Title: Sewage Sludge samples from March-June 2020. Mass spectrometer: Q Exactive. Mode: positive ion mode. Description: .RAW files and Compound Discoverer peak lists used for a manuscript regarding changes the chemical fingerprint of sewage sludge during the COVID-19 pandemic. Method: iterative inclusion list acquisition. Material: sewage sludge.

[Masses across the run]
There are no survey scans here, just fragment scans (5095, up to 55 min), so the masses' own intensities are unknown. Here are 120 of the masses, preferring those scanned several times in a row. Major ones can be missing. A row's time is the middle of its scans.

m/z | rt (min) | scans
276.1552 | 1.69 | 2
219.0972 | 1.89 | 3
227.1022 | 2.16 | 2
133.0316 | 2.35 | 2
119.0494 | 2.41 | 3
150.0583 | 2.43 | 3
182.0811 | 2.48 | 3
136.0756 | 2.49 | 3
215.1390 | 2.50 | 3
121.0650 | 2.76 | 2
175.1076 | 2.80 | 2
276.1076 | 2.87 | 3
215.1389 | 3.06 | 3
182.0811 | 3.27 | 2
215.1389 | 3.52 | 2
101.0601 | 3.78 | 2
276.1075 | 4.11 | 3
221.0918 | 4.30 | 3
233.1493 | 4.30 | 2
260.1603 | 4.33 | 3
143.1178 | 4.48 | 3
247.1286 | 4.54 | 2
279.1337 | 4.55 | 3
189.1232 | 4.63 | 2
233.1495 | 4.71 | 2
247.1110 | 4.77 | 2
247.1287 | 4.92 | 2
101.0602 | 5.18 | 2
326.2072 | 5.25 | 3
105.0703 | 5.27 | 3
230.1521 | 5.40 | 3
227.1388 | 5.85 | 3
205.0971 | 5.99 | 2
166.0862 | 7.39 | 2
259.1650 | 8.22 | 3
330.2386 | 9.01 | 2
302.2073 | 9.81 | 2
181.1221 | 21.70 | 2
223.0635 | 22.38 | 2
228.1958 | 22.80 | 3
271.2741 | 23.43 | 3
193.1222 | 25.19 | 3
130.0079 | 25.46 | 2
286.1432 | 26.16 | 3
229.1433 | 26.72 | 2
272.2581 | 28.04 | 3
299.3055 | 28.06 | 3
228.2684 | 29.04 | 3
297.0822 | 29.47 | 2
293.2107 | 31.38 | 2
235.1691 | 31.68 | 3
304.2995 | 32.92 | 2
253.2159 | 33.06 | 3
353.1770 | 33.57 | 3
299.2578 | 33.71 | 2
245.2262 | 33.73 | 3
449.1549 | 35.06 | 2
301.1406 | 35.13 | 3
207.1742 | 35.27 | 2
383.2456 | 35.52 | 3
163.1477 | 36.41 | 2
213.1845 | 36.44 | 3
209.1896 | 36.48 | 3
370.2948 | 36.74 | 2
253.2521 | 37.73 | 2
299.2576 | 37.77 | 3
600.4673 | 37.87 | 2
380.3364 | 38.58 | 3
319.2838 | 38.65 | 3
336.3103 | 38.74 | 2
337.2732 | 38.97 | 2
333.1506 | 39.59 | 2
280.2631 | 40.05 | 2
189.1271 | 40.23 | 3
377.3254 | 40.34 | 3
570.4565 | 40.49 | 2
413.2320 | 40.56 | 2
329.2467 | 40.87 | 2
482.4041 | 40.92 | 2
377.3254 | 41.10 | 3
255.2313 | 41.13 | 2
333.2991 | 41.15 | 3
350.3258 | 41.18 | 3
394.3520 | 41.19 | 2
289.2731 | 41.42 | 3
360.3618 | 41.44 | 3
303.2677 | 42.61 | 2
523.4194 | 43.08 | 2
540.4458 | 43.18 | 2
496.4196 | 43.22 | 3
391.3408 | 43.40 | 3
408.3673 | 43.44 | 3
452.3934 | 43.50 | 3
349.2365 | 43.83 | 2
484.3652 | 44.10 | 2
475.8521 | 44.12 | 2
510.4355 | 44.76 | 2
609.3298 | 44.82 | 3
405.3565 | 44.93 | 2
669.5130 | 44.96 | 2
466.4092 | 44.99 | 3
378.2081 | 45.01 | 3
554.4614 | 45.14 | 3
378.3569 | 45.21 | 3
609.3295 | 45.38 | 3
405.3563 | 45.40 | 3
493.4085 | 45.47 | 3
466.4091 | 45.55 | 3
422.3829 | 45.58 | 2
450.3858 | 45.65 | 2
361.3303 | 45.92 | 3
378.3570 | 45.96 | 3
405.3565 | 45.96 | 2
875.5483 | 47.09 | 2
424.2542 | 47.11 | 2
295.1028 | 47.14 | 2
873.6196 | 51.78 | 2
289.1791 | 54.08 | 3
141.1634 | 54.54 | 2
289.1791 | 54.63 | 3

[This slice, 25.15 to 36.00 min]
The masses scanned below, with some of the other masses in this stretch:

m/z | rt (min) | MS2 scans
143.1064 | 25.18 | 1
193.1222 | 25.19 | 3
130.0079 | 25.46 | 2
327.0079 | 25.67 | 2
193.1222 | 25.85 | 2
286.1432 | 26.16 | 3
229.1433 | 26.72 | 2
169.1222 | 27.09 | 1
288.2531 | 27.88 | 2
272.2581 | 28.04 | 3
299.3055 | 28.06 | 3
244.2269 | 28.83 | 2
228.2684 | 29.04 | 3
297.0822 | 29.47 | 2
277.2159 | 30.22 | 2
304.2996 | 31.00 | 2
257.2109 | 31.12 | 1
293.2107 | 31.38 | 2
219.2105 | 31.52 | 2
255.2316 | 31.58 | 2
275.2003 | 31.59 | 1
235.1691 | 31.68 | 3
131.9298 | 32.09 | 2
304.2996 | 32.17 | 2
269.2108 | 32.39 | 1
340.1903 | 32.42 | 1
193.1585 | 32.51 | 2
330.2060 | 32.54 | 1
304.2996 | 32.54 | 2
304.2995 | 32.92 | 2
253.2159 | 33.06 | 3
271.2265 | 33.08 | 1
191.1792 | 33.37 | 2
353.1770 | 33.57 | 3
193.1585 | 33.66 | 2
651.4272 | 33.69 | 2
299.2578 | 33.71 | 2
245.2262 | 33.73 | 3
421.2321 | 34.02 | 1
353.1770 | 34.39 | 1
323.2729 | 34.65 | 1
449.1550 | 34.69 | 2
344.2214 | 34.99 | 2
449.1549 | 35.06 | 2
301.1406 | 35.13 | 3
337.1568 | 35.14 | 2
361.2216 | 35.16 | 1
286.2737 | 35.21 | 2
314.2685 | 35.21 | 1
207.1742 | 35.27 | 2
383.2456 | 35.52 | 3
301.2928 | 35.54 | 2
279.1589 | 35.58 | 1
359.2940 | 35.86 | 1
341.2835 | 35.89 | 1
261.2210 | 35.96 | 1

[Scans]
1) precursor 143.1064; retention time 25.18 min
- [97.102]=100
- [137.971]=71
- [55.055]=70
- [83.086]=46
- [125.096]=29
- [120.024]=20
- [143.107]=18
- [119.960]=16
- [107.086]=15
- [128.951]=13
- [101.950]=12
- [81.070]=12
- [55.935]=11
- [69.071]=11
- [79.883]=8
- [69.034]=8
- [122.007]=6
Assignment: Tentatively gamma-Octanolactone, CCCCC1CCC(=O)O1 (C8H14O2, [M+H]+). Likely class: Lactones.
Peak formulas, by exact mass: 55.055: C4H7+ (C4H8O2 lost); 69.034: C4H5O+ (C4H10O lost); 69.071: C5H9+ (C3H6O2 lost); 81.070: C6H9+ (C2H6O2 lost); 83.086: C6H11+ (C2H4O2 lost); 97.102: C7H13+ (CH2O2 lost); 107.086: C8H11+ (2 H2O lost); 125.096: C8H13O+ (H2O lost); 143.107: C8H15O2+ precursor
Ranked candidates for C8H14O2 [M+H]+: gamma-Octanolactone, CCCCC1CCC(=O)O1 (51%); CCCC1CCCC(=O)O1 (17%); not listed (32%)

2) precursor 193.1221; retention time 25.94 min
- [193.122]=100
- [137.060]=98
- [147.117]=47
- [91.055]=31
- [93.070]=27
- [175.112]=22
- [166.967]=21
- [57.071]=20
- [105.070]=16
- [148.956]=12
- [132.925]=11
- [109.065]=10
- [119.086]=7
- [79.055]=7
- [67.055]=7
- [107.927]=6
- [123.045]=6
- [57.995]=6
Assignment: The ion is C12H17O2+.
Peak formulas, by exact mass: 57.071: C4H9+; 67.055: C5H7+; 79.055: C6H7+; 91.055: C7H7+; 93.070: C7H9+; 105.070: C8H9+ (C4H8O2 lost); 109.065: C7H9O+ (C5H8O lost); 119.086: C9H11+ (C3H6O2 lost); 123.045: C7H7O2+ (C5H10 lost); 137.060: C8H9O2+ (C4H8 lost); 147.117: C11H15+ (CH2O2 lost); 175.112: C12H15O+ (H2O lost); 193.122: C12H17O2+ precursor

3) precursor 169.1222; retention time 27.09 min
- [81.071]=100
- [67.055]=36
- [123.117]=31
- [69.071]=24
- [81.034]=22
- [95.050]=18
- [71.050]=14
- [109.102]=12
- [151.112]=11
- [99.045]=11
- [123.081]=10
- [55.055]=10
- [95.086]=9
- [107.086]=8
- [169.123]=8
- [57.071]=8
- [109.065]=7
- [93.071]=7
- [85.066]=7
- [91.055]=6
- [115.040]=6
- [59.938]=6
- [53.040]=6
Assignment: The ion is C10H17O2+.
Peak formulas, by exact mass: 55.055: C4H7+; 57.071: C4H9+; 67.055: C5H7+; 69.071: C5H9+; 71.050: C4H7O+ (C6H10O lost); 81.034: C5H5O+ (C5H12O lost); 81.071: C6H9+ (C4H8O2 lost); 85.066: C5H9O+ (C5H8O lost); 91.055: C7H7+; 93.071: C7H9+ (C3H8O2 lost); 95.050: C6H7O+ (C4H10O lost); 95.086: C7H11+ (C3H6O2 lost); 99.045: C5H7O2+ (C5H10 lost); 107.086: C8H11+ (C2H6O2 lost); 109.065: C7H9O+ (C3H8O lost); 109.102: C8H13+ (C2H4O2 lost); 123.081: C8H11O+ (C2H6O lost); 123.117: C9H15+ (CH2O2 lost); 151.112: C10H15O+ (H2O lost); 169.123: C10H17O2+ precursor

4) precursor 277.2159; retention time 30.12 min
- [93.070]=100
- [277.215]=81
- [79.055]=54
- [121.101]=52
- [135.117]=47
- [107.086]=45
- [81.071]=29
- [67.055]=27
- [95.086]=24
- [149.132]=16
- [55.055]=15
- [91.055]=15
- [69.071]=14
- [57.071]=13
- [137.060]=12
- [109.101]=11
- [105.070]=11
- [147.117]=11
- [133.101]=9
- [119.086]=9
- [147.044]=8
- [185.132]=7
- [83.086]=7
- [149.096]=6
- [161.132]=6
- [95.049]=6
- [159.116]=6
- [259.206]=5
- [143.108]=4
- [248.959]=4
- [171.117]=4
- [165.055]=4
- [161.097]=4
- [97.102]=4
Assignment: [M+H-H2O]+ of FA 18:3;O, C18H30O3; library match, given at the level the spectrum supports.
Peak formulas, by exact mass: 55.055: C4H7+; 57.071: C4H9+; 67.055: C5H7+; 69.071: C5H9+; 79.055: C6H7+; 81.071: C6H9+; 83.086: C6H11+; 91.055: C7H7+; 93.070: C7H9+; 95.086: C7H11+; 97.102: C7H13+; 105.070: C8H9+; 107.086: C8H11+; 109.101: C8H13+; 119.086: C9H11+; 121.101: C9H13+; 133.101: C10H13+; 135.117: C10H15+; 147.117: C11H15+; 149.096: C10H13O+; 149.132: C11H17+; 161.097: C11H13O+; 161.132: C12H17+; 277.215: C18H29O2+ precursor

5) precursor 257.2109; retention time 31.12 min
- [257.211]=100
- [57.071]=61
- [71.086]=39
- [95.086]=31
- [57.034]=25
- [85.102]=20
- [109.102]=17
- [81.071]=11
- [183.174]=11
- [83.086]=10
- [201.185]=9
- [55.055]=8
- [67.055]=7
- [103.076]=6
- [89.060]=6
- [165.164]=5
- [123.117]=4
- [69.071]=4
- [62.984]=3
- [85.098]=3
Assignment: [M+H-H2O]+ of MG 12:0, C15H30O4; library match, given at the level the spectrum supports.
Peak formulas, by exact mass: 55.055: C4H7+; 57.034: C3H5O+; 57.071: C4H9+; 67.055: C5H7+; 69.071: C5H9+; 71.086: C5H11+; 81.071: C6H9+; 83.086: C6H11+; 85.102: C6H13+; 95.086: C7H11+; 103.076: C5H11O2+; 109.102: C8H13+; 123.117: C9H15+; 183.174: C12H23O+ (C3H6O2 lost); 201.185: C12H25O2+ (C3H4O lost); 257.211: C15H29O3+ precursor

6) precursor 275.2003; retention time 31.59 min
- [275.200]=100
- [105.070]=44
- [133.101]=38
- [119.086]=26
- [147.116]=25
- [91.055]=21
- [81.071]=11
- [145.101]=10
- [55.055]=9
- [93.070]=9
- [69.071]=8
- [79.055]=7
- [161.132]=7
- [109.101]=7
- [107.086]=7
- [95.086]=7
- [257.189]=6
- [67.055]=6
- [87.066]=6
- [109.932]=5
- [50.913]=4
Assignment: The ion is C18H27O2+. Likely class: Fatty Acyls.
Peak formulas, by exact mass: 55.055: C4H7+; 67.055: C5H7+; 69.071: C5H9+; 79.055: C6H7+; 81.071: C6H9+; 91.055: C7H7+; 93.070: C7H9+; 95.086: C7H11+; 105.070: C8H9+; 107.086: C8H11+; 109.101: C8H13+; 119.086: C9H11+; 133.101: C10H13+; 145.101: C11H13+; 147.116: C11H15+; 161.132: C12H17+; 275.200: C18H27O2+ precursor

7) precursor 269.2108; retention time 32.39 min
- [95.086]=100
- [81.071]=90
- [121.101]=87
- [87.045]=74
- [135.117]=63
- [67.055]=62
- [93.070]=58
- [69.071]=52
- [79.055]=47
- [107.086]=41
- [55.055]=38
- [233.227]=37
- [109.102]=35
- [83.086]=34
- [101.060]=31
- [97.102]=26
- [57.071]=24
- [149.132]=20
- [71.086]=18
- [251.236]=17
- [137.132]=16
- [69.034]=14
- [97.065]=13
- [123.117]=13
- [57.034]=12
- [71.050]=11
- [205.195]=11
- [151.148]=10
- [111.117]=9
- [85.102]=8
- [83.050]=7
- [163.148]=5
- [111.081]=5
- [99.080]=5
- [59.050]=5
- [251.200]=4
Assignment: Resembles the [M+H-H2O]+ spectrum of MG 16:1 (m/z 311.2581); the precursor differs by -C3H6. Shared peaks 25, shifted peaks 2. Ion formula C16H29O3+. The link is tentative.
Peak formulas, by exact mass: 55.055: C4H7+; 57.034: C3H5O+; 57.071: C4H9+; 67.055: C5H7+; 69.034: C4H5O+; 69.071: C5H9+; 71.050: C4H7O+; 71.086: C5H11+; 79.055: C6H7+; 81.071: C6H9+; 83.050: C5H7O+; 83.086: C6H11+; 85.102: C6H13+; 93.070: C7H9+; 95.086: C7H11+; 97.065: C6H9O+; 97.102: C7H13+; 107.086: C8H11+; 109.102: C8H13+; 111.081: C7H11O+; 111.117: C8H15+; 121.101: C9H13+; 123.117: C9H15+; 135.117: C10H15+; 137.132: C10H17+; 149.132: C11H17+; 163.148: C12H19+

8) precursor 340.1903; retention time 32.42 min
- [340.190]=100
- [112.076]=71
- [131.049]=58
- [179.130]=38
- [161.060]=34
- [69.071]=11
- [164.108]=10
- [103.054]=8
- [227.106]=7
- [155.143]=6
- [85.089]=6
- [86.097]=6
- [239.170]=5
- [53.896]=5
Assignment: The ion is C21H26NO3+. Likely class: Benzodioxoles.
Peak formulas, by exact mass: 69.071: C5H9+; 86.097: C5H12N+; 103.054: C8H7+; 112.076: C6H10NO+; 131.049: C9H7O+; 155.143: C10H19O+; 161.060: C10H9O2+; 164.108: C10H14NO+; 179.130: C11H17NO+•; 340.190: C21H26NO3+ precursor

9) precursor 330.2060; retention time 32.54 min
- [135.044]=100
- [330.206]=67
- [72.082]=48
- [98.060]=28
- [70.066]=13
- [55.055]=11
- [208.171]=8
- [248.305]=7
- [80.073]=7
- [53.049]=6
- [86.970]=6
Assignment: Likely formula C20H27NO3 ([M+H]+, ion C20H28NO3+). Likely class: Benzodioxoles.
Peak formulas, by exact mass: 55.055: C4H7+; 70.066: C4H8N+; 72.082: C4H10N+; 98.060: C5H8NO+; 135.044: C8H7O2+; 208.171: C13H22NO+; 330.206: C20H28NO3+ precursor

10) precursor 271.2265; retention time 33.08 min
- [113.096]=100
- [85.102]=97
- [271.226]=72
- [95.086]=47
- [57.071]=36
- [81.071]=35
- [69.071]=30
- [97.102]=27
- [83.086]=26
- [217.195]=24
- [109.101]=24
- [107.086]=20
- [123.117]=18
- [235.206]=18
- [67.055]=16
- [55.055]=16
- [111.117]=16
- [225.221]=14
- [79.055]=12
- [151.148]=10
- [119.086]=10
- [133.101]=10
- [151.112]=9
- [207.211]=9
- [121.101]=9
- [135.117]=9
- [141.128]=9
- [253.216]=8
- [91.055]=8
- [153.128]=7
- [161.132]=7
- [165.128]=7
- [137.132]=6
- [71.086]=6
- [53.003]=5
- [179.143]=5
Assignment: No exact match. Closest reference: FA 18:1;O2 ([M+H]+ 315.2530), shifted by -44.0262 (-C2H4O). 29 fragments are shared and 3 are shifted. That gives C16H30O3 ([M+H]+). The scaffold is a hypothesis.
Peak formulas, by exact mass: 55.055: C4H7+; 57.071: C4H9+; 67.055: C5H7+; 69.071: C5H9+; 71.086: C5H11+; 79.055: C6H7+; 81.071: C6H9+; 83.086: C6H11+; 85.102: C6H13+; 91.055: C7H7+; 95.086: C7H11+; 97.102: C7H13+; 107.086: C8H11+; 109.101: C8H13+; 113.096: C7H13O+; 119.086: C9H11+; 121.101: C9H13+; 123.117: C9H15+; 133.101: C10H13+; 135.117: C10H15+; 137.132: C10H17+; 151.148: C11H19+; 153.128: C10H17O+; 217.195: C16H25+ (3 H2O lost); 235.206: C16H27O+ (2 H2O lost); 271.226: C16H31O3+ precursor

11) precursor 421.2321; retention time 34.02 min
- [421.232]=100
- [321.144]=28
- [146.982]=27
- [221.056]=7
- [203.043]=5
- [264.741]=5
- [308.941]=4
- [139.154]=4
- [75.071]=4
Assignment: Likely formula C18H39O7P ([M+Na]+, ion C18H39NaO7P+). Likely class: Organic phosphoric acids and derivatives.
Peak formulas, by exact mass: 146.982: C2H5NaO4P+; 221.056: C6H15NaO5P+; 321.144: C12H27NaO6P+; 421.232: C18H39NaO7P+ precursor
Ranked candidates for C18H39O7P [M+Na]+: Tri(butoxyethyl)phosphate, CCCCOCCOP(=O)(OCCOCCCC)OCCOCCCC (17%); not listed (83%)

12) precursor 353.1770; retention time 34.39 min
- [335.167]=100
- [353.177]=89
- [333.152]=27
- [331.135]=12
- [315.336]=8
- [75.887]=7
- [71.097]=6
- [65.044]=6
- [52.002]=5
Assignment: Candidate ion formulas, none certain: C20H22FN4O+ 0.50. Top candidate: [M+H]+ of C20H21FN4O. Neutral losses: H2O to 335.167.

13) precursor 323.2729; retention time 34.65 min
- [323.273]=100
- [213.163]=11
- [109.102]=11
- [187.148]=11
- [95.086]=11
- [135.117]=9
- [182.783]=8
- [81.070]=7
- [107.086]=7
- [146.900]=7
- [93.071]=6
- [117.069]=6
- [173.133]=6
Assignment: Ion formula probably C24H35+.
Peak formulas, by exact mass: 81.070: C6H9+; 93.071: C7H9+; 95.086: C7H11+; 107.086: C8H11+; 109.102: C8H13+; 135.117: C10H15+; 173.133: C13H17+; 213.163: C16H21+; 323.273: C24H35+ precursor

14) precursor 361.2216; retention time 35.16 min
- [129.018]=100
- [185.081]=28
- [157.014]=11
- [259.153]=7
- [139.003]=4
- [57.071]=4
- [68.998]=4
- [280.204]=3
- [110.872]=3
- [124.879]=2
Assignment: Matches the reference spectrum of Tributyl citrate. Formula C18H32O7, ion [M+H]+, structure CCCCOC(=O)CC(O)(CC(=O)OCCCC)C(=O)OCCCC.
Peak formulas, by exact mass: 57.071: C4H9+ from *CCCC; 68.998: C3HO2+; 129.018: C5H5O4+; 157.014: C6H5O5+; 185.081: C9H13O4+

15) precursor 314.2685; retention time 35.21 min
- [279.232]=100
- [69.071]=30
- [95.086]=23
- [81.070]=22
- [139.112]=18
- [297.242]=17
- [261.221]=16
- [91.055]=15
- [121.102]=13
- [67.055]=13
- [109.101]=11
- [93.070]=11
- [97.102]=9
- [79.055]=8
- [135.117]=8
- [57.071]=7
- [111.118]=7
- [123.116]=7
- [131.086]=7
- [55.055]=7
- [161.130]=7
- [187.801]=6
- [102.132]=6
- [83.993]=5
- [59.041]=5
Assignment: Likely formula C18H32O3 ([M+NH4]+, ion C18H36NO3+).
Peak formulas, by exact mass: 55.055: C4H7+; 57.071: C4H9+; 67.055: C5H7+; 69.071: C5H9+; 79.055: C6H7+; 81.070: C6H9+; 91.055: C7H7+; 93.070: C7H9+; 95.086: C7H11+; 97.102: C7H13+; 109.101: C8H13+; 111.118: C8H15+; 121.102: C9H13+; 123.116: C9H15+; 131.086: C10H11+; 135.117: C10H15+; 139.112: C9H15O+; 261.221: C18H29O+ (2 H2O + NH3 lost); 279.232: C18H31O2+ (H2O + NH3 lost)

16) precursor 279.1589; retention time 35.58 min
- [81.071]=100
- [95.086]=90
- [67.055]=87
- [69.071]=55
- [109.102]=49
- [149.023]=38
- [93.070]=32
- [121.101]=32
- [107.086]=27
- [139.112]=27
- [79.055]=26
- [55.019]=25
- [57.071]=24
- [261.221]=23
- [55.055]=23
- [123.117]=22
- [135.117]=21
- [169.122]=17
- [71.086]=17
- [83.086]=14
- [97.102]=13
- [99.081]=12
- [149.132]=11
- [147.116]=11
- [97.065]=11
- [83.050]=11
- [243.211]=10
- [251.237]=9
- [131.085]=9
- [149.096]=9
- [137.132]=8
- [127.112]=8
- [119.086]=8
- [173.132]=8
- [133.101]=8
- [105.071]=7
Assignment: Likely formula C16H22O4 ([M+H]+, ion C16H23O4+).
Peak formulas, by exact mass: 55.019: C3H3O+; 55.055: C4H7+; 57.071: C4H9+; 67.055: C5H7+; 69.071: C5H9+; 71.086: C5H11+; 79.055: C6H7+; 81.071: C6H9+; 83.050: C5H7O+; 83.086: C6H11+; 93.070: C7H9+; 95.086: C7H11+; 97.065: C6H9O+; 97.102: C7H13+; 99.081: C6H11O+; 105.071: C8H9+; 107.086: C8H11+; 109.102: C8H13+; 119.086: C9H11+; 121.101: C9H13+; 123.117: C9H15+; 127.112: C8H15O+; 131.085: C10H11+; 133.101: C10H13+; 135.117: C10H15+; 137.132: C10H17+; 139.112: C9H15O+; 147.116: C11H15+; 149.023: C8H5O3+; 149.096: C10H13O+; 149.132: C11H17+; 169.122: C10H17O2+

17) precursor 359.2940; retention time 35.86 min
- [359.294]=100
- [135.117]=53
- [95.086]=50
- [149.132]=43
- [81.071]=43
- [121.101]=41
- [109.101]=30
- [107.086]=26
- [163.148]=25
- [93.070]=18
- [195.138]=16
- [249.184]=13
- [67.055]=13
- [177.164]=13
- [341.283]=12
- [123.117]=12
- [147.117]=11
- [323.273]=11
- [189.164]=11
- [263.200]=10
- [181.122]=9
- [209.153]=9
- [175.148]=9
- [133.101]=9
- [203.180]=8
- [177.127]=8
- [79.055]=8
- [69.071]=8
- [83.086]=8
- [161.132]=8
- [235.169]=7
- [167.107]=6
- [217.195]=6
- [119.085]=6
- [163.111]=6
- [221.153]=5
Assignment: [M+H-H2O]+ of C24H40O3; probably Lithocholic acid, CC(CCC(=O)O)C1CCC2C3CCC4CC(O)CCC4(C)C3CCC12C or a near isomer. Likely class: Steroids and steroid derivatives.
Peak formulas, by exact mass: 67.055: C5H7+; 69.071: C5H9+; 79.055: C6H7+; 81.071: C6H9+; 83.086: C6H11+; 93.070: C7H9+; 95.086: C7H11+; 107.086: C8H11+; 109.101: C8H13+; 119.085: C9H11+; 121.101: C9H13+; 123.117: C9H15+; 133.101: C10H13+; 135.117: C10H15+; 147.117: C11H15+; 149.132: C11H17+; 161.132: C12H17+; 163.111: C11H15O+; 163.148: C12H19+; 167.107: C10H15O2+; 175.148: C13H19+; 177.127: C12H17O+; 177.164: C13H21+; 181.122: C11H17O2+; 189.164: C14H21+; 195.138: C12H19O2+; 203.180: C15H23+; 209.153: C13H21O2+; 217.195: C16H25+; 235.169: C15H23O2+; 323.273: C24H35+ (2 H2O lost); 359.294: C24H39O2+ precursor
Ranked candidates for C24H40O3 [M+H-H2O]+: Lithocholic acid, CC(CCC(=O)O)C1CCC2C3CCC4CC(O)CCC4(C)C3CCC12C (47%); CC(CCC(=O)O)C1CCC2C3CCC4CCCC(O)C4(C)C3CCC12C (4%); 7alpha-Hydroxy-5beta-cholan-24-oic Acid, CC(CCC(=O)O)C1CCC2C3C(O)CC4CCCCC4(C)C3CCC12C (3%); not listed (46%)

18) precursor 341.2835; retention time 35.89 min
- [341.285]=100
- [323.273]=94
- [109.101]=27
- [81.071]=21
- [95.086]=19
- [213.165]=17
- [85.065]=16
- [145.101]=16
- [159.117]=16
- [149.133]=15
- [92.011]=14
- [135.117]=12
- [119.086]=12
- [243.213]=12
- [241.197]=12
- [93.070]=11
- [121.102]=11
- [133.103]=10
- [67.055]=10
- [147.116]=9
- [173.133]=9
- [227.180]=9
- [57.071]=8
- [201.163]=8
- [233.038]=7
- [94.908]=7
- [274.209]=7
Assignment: Appears at about the same time as scan 17, and the two masses fit one molecule, C24H40O3, as [M+H-H2O]+ there and [M+H-2H2O]+ here. That would make the ion C24H37O+.
Peak formulas, by exact mass: 57.071: C4H9+; 67.055: C5H7+; 81.071: C6H9+; 85.065: C5H9O+; 93.070: C7H9+; 95.086: C7H11+; 109.101: C8H13+; 119.086: C9H11+; 121.102: C9H13+; 133.103: C10H13+; 135.117: C10H15+; 145.101: C11H13+; 149.133: C11H17+; 159.117: C12H15+; 173.133: C13H17+; 213.165: C16H21+; 227.180: C17H23+; 323.273: C24H35+ (H2O lost); 341.285: C24H37O+ precursor

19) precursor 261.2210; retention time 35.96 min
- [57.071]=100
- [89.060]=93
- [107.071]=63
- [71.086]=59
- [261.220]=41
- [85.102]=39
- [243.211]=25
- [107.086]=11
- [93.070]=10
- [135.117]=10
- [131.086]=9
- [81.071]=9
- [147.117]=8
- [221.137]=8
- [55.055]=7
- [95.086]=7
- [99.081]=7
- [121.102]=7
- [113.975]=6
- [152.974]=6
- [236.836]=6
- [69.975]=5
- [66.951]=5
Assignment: The ion is C18H29O+. This ion alone may not settle the call.
Peak formulas, by exact mass: 55.055: C4H7+; 57.071: C4H9+; 71.086: C5H11+; 81.071: C6H9+; 85.102: C6H13+; 93.070: C7H9+; 95.086: C7H11+; 99.081: C6H11O+; 107.086: C8H11+; 121.102: C9H13+; 131.086: C10H11+; 135.117: C10H15+; 147.117: C11H15+; 243.211: C18H27+ (H2O lost); 261.220: C18H29O+ precursor

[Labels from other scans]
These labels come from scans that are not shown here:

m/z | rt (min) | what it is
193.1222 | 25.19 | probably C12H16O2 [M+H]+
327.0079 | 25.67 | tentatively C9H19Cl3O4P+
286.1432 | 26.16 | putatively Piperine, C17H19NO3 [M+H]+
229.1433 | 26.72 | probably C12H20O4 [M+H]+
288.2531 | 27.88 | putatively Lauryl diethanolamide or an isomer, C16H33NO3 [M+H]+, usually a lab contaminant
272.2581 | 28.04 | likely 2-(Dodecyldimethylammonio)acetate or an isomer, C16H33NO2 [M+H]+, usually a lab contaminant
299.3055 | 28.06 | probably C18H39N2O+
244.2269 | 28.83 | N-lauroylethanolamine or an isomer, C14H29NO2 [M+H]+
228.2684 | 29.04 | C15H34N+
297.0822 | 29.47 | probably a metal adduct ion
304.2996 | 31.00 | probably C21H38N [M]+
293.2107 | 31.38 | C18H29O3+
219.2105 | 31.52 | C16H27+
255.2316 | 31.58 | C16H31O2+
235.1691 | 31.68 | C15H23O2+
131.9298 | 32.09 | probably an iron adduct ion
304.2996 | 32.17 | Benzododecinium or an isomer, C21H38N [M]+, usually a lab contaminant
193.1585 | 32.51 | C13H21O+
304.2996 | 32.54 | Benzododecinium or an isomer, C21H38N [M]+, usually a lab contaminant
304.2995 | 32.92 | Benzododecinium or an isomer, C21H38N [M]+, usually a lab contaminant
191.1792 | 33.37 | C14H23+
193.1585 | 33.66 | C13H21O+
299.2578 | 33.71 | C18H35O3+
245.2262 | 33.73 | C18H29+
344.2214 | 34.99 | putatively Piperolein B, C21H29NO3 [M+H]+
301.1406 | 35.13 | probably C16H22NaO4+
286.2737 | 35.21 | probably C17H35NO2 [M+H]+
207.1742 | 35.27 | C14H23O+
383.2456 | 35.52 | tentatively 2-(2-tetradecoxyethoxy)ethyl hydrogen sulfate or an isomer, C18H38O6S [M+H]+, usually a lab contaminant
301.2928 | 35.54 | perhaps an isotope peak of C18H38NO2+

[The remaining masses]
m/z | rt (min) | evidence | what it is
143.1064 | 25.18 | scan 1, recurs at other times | tentatively gamma-Octanolactone, C8H14O2 [M+H]+ (perhaps background, or a peak's tail)
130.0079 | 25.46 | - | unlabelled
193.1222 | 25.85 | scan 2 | C12H17O2+
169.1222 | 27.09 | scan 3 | C10H17O2+
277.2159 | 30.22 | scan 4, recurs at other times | putatively FA 18:3;O, C18H30O3 [M+H-H2O]+ (perhaps background, or a peak's tail)
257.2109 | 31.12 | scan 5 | putatively MG 12:0, C15H30O4 [M+H-H2O]+
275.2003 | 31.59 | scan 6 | C18H27O2+
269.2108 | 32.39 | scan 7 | C16H29O3+
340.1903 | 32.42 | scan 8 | C21H26NO3+
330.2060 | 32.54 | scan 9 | probably C20H27NO3 [M+H]+
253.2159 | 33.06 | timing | probably [M+H-H2O]+ of the molecule that gives 271.2265 (C16H30O3)
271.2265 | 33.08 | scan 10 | probably C16H30O3 [M+H]+
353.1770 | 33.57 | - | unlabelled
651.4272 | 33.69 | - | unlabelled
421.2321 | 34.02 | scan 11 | probably C18H39O7P [M+Na]+
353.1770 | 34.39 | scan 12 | unlabelled
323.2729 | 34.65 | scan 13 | tentatively C24H35+
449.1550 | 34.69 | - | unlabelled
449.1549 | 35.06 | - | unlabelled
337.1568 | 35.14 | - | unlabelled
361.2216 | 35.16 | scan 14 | putatively Tributyl citrate, C18H32O7 [M+H]+, usually a lab contaminant
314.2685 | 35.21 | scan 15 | probably C18H32O3 [M+NH4]+
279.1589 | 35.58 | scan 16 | probably C16H22O4 [M+H]+
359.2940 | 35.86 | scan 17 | likely Lithocholic acid or an isomer, C24H40O3 [M+H-H2O]+
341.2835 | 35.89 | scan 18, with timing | probably [M+H-2H2O]+ of the molecule that gives 359.2940 (likely Lithocholic acid or an isomer)
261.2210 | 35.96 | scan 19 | probably C18H29O+

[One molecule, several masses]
- At 33.08 min, 2 masses probably come from one molecule, C16H30O3: 271.2265 [M+H]+ and 253.2159 [M+H-H2O]+.
- At 35.86 min, 2 masses probably come from one molecule, likely Lithocholic acid or an isomer (C24H40O3): 359.2940 [M+H-H2O]+ and 341.2835 [M+H-2H2O]+.